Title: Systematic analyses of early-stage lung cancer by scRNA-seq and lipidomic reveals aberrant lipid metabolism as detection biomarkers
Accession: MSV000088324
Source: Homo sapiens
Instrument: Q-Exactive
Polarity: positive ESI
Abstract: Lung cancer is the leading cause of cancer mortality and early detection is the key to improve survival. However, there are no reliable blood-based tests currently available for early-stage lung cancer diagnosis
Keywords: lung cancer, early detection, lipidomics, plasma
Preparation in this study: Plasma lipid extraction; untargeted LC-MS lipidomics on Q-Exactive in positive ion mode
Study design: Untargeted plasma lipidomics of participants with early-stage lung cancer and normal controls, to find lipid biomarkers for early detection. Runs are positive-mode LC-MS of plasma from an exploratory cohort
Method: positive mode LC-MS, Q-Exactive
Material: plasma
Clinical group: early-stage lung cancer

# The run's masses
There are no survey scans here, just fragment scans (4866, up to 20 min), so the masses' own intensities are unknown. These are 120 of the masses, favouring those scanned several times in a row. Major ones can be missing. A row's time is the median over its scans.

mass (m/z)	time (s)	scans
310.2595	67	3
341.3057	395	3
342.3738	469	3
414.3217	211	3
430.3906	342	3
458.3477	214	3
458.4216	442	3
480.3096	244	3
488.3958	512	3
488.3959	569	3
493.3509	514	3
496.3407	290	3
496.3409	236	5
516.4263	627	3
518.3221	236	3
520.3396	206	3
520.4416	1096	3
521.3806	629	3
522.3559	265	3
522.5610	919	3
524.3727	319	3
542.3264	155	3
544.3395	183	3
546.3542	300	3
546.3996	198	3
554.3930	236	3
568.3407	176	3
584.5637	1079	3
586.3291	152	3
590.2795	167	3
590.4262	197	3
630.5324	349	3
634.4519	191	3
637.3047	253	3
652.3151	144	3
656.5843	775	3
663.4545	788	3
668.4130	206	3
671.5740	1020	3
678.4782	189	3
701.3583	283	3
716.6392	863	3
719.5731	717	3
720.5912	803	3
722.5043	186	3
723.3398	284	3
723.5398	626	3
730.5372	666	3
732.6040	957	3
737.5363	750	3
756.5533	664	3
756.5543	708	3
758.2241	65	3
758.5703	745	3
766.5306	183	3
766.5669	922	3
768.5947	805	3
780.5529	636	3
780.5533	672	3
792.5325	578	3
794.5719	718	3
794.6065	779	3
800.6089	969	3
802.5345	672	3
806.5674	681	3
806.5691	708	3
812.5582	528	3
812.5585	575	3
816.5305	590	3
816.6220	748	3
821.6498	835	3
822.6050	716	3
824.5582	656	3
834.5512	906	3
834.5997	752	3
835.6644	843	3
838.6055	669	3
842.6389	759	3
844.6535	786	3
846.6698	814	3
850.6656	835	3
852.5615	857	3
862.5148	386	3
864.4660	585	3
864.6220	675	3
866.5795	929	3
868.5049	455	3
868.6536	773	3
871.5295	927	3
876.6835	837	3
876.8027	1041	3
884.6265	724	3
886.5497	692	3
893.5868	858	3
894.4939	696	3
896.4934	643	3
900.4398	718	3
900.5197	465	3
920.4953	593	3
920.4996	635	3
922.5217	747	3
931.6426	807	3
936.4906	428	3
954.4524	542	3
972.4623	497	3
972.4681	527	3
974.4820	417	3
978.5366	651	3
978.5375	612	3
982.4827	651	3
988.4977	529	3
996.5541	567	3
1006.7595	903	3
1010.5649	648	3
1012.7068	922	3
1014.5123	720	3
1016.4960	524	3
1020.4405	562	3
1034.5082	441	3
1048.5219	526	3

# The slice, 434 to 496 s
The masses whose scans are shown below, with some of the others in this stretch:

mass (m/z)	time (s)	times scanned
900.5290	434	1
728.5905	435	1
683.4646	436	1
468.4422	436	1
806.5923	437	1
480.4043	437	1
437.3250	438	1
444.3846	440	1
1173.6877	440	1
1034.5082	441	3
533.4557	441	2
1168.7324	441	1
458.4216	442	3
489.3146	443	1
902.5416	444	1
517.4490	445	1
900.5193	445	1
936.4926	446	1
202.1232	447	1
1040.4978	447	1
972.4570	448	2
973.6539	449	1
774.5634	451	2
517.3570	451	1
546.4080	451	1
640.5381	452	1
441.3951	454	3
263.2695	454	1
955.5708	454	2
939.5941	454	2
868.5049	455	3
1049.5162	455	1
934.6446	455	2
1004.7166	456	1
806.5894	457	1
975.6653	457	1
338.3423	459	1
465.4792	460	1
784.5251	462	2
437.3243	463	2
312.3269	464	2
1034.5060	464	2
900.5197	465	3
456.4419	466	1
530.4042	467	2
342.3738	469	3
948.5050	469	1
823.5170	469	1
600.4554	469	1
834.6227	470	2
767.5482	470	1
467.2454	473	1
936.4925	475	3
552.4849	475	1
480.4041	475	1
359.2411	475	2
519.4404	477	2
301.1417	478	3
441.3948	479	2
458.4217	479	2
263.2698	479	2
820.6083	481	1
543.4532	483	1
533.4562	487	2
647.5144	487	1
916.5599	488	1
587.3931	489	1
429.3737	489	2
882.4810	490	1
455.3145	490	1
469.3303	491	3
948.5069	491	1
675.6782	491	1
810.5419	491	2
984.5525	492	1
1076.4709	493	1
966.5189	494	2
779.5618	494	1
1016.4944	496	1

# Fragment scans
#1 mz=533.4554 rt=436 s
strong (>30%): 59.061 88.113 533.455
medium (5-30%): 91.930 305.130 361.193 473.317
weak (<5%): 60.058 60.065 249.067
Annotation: Ion formula C32H62NaO4+; adduct and structure open. This ion alone may not settle the call. Some main peaks are unassigned, so the spectrum may be mixed.

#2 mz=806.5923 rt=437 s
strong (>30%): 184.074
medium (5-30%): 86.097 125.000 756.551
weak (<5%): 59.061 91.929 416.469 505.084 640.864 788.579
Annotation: A weak lead: PC 35:1;O2, C43H84NO10P, [M+H]+.
Peaks:
86.097 C5H12N+
125.000 C2H6O4P+
788.579 C43H83NO9P+ (H2O lost)

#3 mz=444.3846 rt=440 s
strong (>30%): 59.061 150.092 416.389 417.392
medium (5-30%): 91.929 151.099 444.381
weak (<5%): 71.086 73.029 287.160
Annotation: Best ion formula, uncertain: C29H50NO2+. This ion alone may not settle the call.
Peaks:
150.092 C9H12NO+
416.389 C28H50NO+ (CO lost)
444.381 precursor

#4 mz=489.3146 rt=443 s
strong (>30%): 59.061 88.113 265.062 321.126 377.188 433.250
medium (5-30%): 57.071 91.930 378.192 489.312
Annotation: Ion C29H46O4P+, likely [M+H]+ of C29H45O4P; structure open. Class: Organic phosphoric acids and derivatives. A better scan would help confirm this.
Peaks:
57.071 C4H9+
265.062 C13H14O4P+
321.126 C17H22O4P+
377.188 C21H30O4P+
433.250 C25H38O4P+ (C4H8 lost)
489.312 precursor

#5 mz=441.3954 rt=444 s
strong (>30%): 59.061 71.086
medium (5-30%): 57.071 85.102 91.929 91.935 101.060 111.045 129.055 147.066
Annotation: Ion C27H53O4+, likely [M+H]+ of C27H52O4; structure open.
Peaks:
57.071 C4H9+
71.086 C5H11+
85.102 C6H13+
101.060 C5H9O2+
111.045 C6H7O2+
129.055 C6H9O3+
147.066 C6H11O4+
Structure candidates for C27H52O4 [M+H]+, most likely first:
0.14 CCCCCCCCCCCCCOC(=O)CCCCC(=O)OCCCCCCCC (in silico)
0.86 other

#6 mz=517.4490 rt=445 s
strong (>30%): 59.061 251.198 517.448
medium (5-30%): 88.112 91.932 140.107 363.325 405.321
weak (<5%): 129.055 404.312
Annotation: Small ions: 88.112 C5H14N+, 59.061 C2H7N2+.

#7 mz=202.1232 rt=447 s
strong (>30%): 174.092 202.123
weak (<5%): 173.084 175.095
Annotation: Tentatively 6-ethoxy-2,4-dimethylquinoline, CCOc1ccc2nc(C)cc(C)c2c1 (C13H15NO, [M+H]+).
Peaks:
174.092 C11H12NO+ (C2H4 lost)
202.123 precursor
Structure candidates for C13H15NO [M+H]+, most likely first:
0.66 6-ethoxy-2,4-dimethylquinoline, CCOc1ccc2nc(C)cc(C)c2c1
0.34 other

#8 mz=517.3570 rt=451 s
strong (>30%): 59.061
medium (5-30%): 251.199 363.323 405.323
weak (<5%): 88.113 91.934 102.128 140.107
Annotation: Best ion formula, uncertain: C30H50N2O3P+. This ion alone may not settle the call.
Peaks:
59.061 C2H7N2+

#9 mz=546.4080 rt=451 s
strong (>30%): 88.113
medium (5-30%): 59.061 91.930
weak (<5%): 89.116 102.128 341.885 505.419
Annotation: Small ions: 88.113 C5H14N+, 59.061 C2H7N2+.

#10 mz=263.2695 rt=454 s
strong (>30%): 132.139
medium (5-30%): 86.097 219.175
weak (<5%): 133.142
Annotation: Best ion formula, uncertain: C14H35N2O2+.
Peaks:
86.097 C5H12N+
132.139 C7H18NO+

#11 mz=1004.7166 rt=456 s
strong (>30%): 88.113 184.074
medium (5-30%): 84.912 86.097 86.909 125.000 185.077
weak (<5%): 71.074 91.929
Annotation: Small ions: 88.113 C5H14N+, 86.097 C5H12N+.

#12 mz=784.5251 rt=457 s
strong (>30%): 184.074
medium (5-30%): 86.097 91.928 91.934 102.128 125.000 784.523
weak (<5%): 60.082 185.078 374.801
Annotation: Small ions: 102.128 C6H16N+, 86.097 C5H12N+.

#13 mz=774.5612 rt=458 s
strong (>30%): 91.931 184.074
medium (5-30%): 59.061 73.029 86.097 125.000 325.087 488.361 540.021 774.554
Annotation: Probably PC 34:2;O, C42H80NO9P, as [M+H]+.
Peaks:
73.029 C3H5O2+
86.097 C5H12N+
125.000 C2H6O4P+

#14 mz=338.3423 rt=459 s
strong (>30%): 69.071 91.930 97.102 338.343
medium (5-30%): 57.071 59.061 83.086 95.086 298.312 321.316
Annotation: Ion formula C22H44NO+; adduct and structure open.
Peaks:
57.071 C4H9+
69.071 C5H9+
83.086 C6H11+
95.086 C7H11+
97.102 C7H13+
298.312 C19H40NO+ (C3H4 lost)
321.316 C22H41O+ (NH3 lost)
338.343 precursor

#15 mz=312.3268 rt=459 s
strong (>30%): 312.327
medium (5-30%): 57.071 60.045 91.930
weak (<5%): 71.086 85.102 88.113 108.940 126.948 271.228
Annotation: [M+H]+ of C20H41NO; a weak lead is N-octadecylacetamide, CCCCCCCCCCCCCCCCCCNC(C)=O or something close to it.
Peaks:
57.071 C4H9+
60.045 C2H6NO+
71.086 C5H11+
85.102 C6H13+
88.113 C5H14N+
312.327 precursor
Structure candidates for C20H41NO [M+H]+, most likely first:
0.39 N-octadecylacetamide, CCCCCCCCCCCCCCCCCCNC(C)=O
0.61 other

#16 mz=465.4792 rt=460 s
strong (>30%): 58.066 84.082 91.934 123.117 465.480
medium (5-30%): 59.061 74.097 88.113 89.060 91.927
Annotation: Best ion formula, uncertain: C30H61N2O+.
Peaks:
58.066 C3H8N+
59.061 C2H7N2+
74.097 C4H12N+
84.082 C5H10N+
88.113 C5H14N+
123.117 C9H15+
465.480 precursor

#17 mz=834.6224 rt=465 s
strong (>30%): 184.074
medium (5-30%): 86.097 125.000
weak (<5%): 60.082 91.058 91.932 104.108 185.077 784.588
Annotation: Best ion formula, uncertain: C45H89NO10P+. Class: Glycerophospholipids.
Peaks:
86.097 C5H12N+
125.000 C2H6O4P+

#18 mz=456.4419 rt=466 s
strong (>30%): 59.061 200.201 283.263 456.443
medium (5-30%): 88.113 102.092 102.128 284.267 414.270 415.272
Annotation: Best ion formula, uncertain: C28H58NO3+.
Peaks:
200.201 C12H26NO+
283.263 C18H35O2+
456.443 precursor

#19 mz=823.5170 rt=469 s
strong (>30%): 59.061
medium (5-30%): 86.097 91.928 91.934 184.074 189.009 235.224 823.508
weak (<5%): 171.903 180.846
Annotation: Small ions: 86.097 C5H12N+, 59.061 C2H7N2+.

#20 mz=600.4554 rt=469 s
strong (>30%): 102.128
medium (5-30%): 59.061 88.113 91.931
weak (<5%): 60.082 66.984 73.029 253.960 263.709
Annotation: Small ions: 102.128 C6H16N+, 88.113 C5H14N+, 59.061 C2H7N2+.

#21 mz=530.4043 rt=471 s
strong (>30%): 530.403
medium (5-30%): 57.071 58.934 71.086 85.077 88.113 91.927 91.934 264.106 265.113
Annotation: Small ions: 88.113 C5H14N+, 85.077 C4H9N2+, 71.086 C5H11+, 57.071 C4H9+.

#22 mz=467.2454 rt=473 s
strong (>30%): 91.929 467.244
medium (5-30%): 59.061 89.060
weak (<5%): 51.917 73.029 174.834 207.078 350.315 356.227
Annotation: Small ions: 89.060 C4H9O2+, 73.029 C3H5O2+, 59.061 C2H7N2+. Commonly read as 89.060 (polyethylene glycol unit), though other structures fit.

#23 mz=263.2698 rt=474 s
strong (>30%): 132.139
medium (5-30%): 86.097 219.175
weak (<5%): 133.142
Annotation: Best ion formula, uncertain: C14H35N2O2+.
Peaks:
86.097 C5H12N+
132.139 C7H18NO+

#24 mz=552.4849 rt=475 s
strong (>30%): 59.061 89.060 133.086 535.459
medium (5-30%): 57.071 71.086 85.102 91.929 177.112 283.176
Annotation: [M+NH4]+ of C30H62O7; a weak lead is CCCCCCCCCCCCCCCCCCOCCOCCOCCOCCOCCOCCO or something close to it. Class: Organooxygen compounds.
Peaks:
57.071 C4H9+
71.086 C5H11+
85.102 C6H13+
283.176 C12H27O7+
535.459 C30H63O7+ (NH3 lost)

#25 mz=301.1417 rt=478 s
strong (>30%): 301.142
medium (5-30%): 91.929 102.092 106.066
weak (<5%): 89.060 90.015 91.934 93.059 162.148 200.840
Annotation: Small ions: 106.066 C7H8N+, 89.060 C4H9O2+. Commonly read as 89.060 (polyethylene glycol unit), though other structures fit.

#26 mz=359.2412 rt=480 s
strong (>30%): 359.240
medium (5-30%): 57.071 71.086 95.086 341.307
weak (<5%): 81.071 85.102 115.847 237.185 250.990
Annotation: Ion C17H36NaO6+, likely [M+Na]+ of C17H36O6; structure open. Class: Organooxygen compounds. This ion alone may not settle the call.
Peaks:
57.071 C4H9+
71.086 C5H11+
81.071 C6H9+
85.102 C6H13+
95.086 C7H11+
359.240 precursor

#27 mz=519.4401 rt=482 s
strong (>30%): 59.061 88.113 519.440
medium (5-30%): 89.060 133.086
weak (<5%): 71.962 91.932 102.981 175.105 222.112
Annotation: Best ion formula, uncertain: C31H60NaO4+. This ion alone may not settle the call.

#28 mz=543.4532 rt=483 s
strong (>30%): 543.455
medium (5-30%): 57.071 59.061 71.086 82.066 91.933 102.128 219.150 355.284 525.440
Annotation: Small ions: 102.128 C6H16N+, 82.066 C5H8N+, 71.086 C5H11+, 59.061 C2H7N2+, 57.071 C4H9+.

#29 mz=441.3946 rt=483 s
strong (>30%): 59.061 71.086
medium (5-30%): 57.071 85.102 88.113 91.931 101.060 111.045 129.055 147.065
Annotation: Ion C27H53O4+, likely [M+H]+ of C27H52O4; structure open. Class: Fatty Acyls.
Peaks:
57.071 C4H9+
71.086 C5H11+
85.102 C6H13+
101.060 C5H9O2+
111.045 C6H7O2+
129.055 C6H9O3+
147.065 C6H11O4+
Structure candidates for C27H52O4 [M+H]+, most likely first:
0.14 CCCCCCCCCCCCCOC(=O)CCCCC(=O)OCCCCCCCC (in silico)
0.86 other

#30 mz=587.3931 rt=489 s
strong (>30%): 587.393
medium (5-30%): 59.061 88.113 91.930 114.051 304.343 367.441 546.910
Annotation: Best ion formula, uncertain: C33H56NaO7+. This ion alone may not settle the call.

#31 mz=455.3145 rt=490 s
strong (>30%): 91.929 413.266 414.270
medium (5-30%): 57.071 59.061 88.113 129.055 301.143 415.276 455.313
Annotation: Best ion formula, uncertain: C27H44NaO4+.

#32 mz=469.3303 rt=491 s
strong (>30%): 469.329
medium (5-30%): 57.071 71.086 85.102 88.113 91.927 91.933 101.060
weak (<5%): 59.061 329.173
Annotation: Best ion formula, uncertain: C28H46NaO4+. This ion alone may not settle the call.
Peaks:
57.071 C4H9+
71.086 C5H11+
85.102 C6H13+
101.060 C5H9O2+
329.173 C18H26NaO4+
469.329 precursor

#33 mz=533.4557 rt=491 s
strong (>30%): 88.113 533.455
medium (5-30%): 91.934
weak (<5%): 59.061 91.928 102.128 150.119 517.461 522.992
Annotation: Ion formula C32H62NaO4+; adduct and structure open. This ion alone may not settle the call. Some main peaks are unassigned, so the spectrum may be mixed.

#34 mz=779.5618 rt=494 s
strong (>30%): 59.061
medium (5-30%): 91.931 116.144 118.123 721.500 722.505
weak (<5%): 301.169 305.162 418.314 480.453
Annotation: Small ions: 118.123 C6H16NO+, 116.144 C7H18N+, 59.061 C2H7N2+.

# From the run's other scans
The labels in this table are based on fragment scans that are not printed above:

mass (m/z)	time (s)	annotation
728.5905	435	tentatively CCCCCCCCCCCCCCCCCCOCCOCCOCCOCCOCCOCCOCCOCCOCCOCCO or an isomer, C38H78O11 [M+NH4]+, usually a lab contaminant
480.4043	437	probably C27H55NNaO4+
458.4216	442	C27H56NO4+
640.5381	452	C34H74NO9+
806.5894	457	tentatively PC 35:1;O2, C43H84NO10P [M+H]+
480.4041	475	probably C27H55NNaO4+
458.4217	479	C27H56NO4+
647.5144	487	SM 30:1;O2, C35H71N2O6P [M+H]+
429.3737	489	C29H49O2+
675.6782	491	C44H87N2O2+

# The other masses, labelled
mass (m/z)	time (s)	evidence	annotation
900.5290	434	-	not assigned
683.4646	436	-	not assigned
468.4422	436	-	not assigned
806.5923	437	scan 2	tentatively PC 35:1;O2, C43H84NO10P [M+H]+
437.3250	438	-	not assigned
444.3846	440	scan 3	tentatively C29H50NO2+
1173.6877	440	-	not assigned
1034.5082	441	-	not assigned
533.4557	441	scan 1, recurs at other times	probably C32H62NaO4+ (the spectrum may be mixed) (perhaps background, or a peak's tail)
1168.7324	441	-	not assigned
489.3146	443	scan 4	probably C29H45O4P [M+H]+
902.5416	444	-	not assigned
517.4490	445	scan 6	not assigned
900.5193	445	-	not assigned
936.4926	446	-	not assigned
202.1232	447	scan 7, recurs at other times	tentatively 6-ethoxy-2,4-dimethylquinoline, C13H15NO [M+H]+ (perhaps background, or a peak's tail)
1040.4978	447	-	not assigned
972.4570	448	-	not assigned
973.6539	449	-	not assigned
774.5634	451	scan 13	likely PC 34:2;O, C42H80NO9P [M+H]+
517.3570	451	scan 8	tentatively C30H50N2O3P+
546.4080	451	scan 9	not assigned
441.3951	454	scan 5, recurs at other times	probably C27H52O4 [M+H]+ (perhaps background, or a peak's tail)
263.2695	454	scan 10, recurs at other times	tentatively C14H35N2O2+ (perhaps background, or a peak's tail)
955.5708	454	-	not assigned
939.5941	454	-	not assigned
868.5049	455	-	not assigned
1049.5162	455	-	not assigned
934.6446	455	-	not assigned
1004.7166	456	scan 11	not assigned
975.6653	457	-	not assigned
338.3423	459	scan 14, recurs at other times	C22H44NO+ (perhaps background, or a peak's tail)
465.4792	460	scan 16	tentatively C30H61N2O+
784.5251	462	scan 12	not assigned
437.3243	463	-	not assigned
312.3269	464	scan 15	tentatively N-octadecylacetamide or an isomer, C20H41NO [M+H]+
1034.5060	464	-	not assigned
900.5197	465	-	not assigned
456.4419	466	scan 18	tentatively C28H58NO3+
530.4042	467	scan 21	not assigned
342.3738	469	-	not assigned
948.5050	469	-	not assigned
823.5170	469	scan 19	not assigned
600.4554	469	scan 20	not assigned
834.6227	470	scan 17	tentatively C45H89NO10P+
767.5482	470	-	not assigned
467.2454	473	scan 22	not assigned
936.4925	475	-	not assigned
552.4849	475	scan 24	tentatively CCCCCCCCCCCCCCCCCCOCCOCCOCCOCCOCCOCCO or an isomer, C30H62O7 [M+NH4]+, usually a lab contaminant
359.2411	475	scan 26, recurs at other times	probably C17H36O6 [M+Na]+ (perhaps background, or a peak's tail)
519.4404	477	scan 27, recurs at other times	tentatively C31H60NaO4+ (perhaps background, or a peak's tail)
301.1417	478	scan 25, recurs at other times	not assigned (perhaps background, or a peak's tail)
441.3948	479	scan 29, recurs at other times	probably C27H52O4 [M+H]+ (perhaps background, or a peak's tail)
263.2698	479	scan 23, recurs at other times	tentatively C14H35N2O2+ (perhaps background, or a peak's tail)
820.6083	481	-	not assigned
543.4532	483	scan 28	not assigned
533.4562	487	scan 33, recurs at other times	probably C32H62NaO4+ (the spectrum may be mixed) (perhaps background, or a peak's tail)
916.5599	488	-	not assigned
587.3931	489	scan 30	tentatively C33H56NaO7+
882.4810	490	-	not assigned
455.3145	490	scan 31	tentatively C27H44NaO4+
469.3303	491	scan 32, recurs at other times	tentatively C28H46NaO4+ (perhaps background, or a peak's tail)
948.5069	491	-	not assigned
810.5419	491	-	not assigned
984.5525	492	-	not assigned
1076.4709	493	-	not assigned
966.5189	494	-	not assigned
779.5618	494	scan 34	not assigned
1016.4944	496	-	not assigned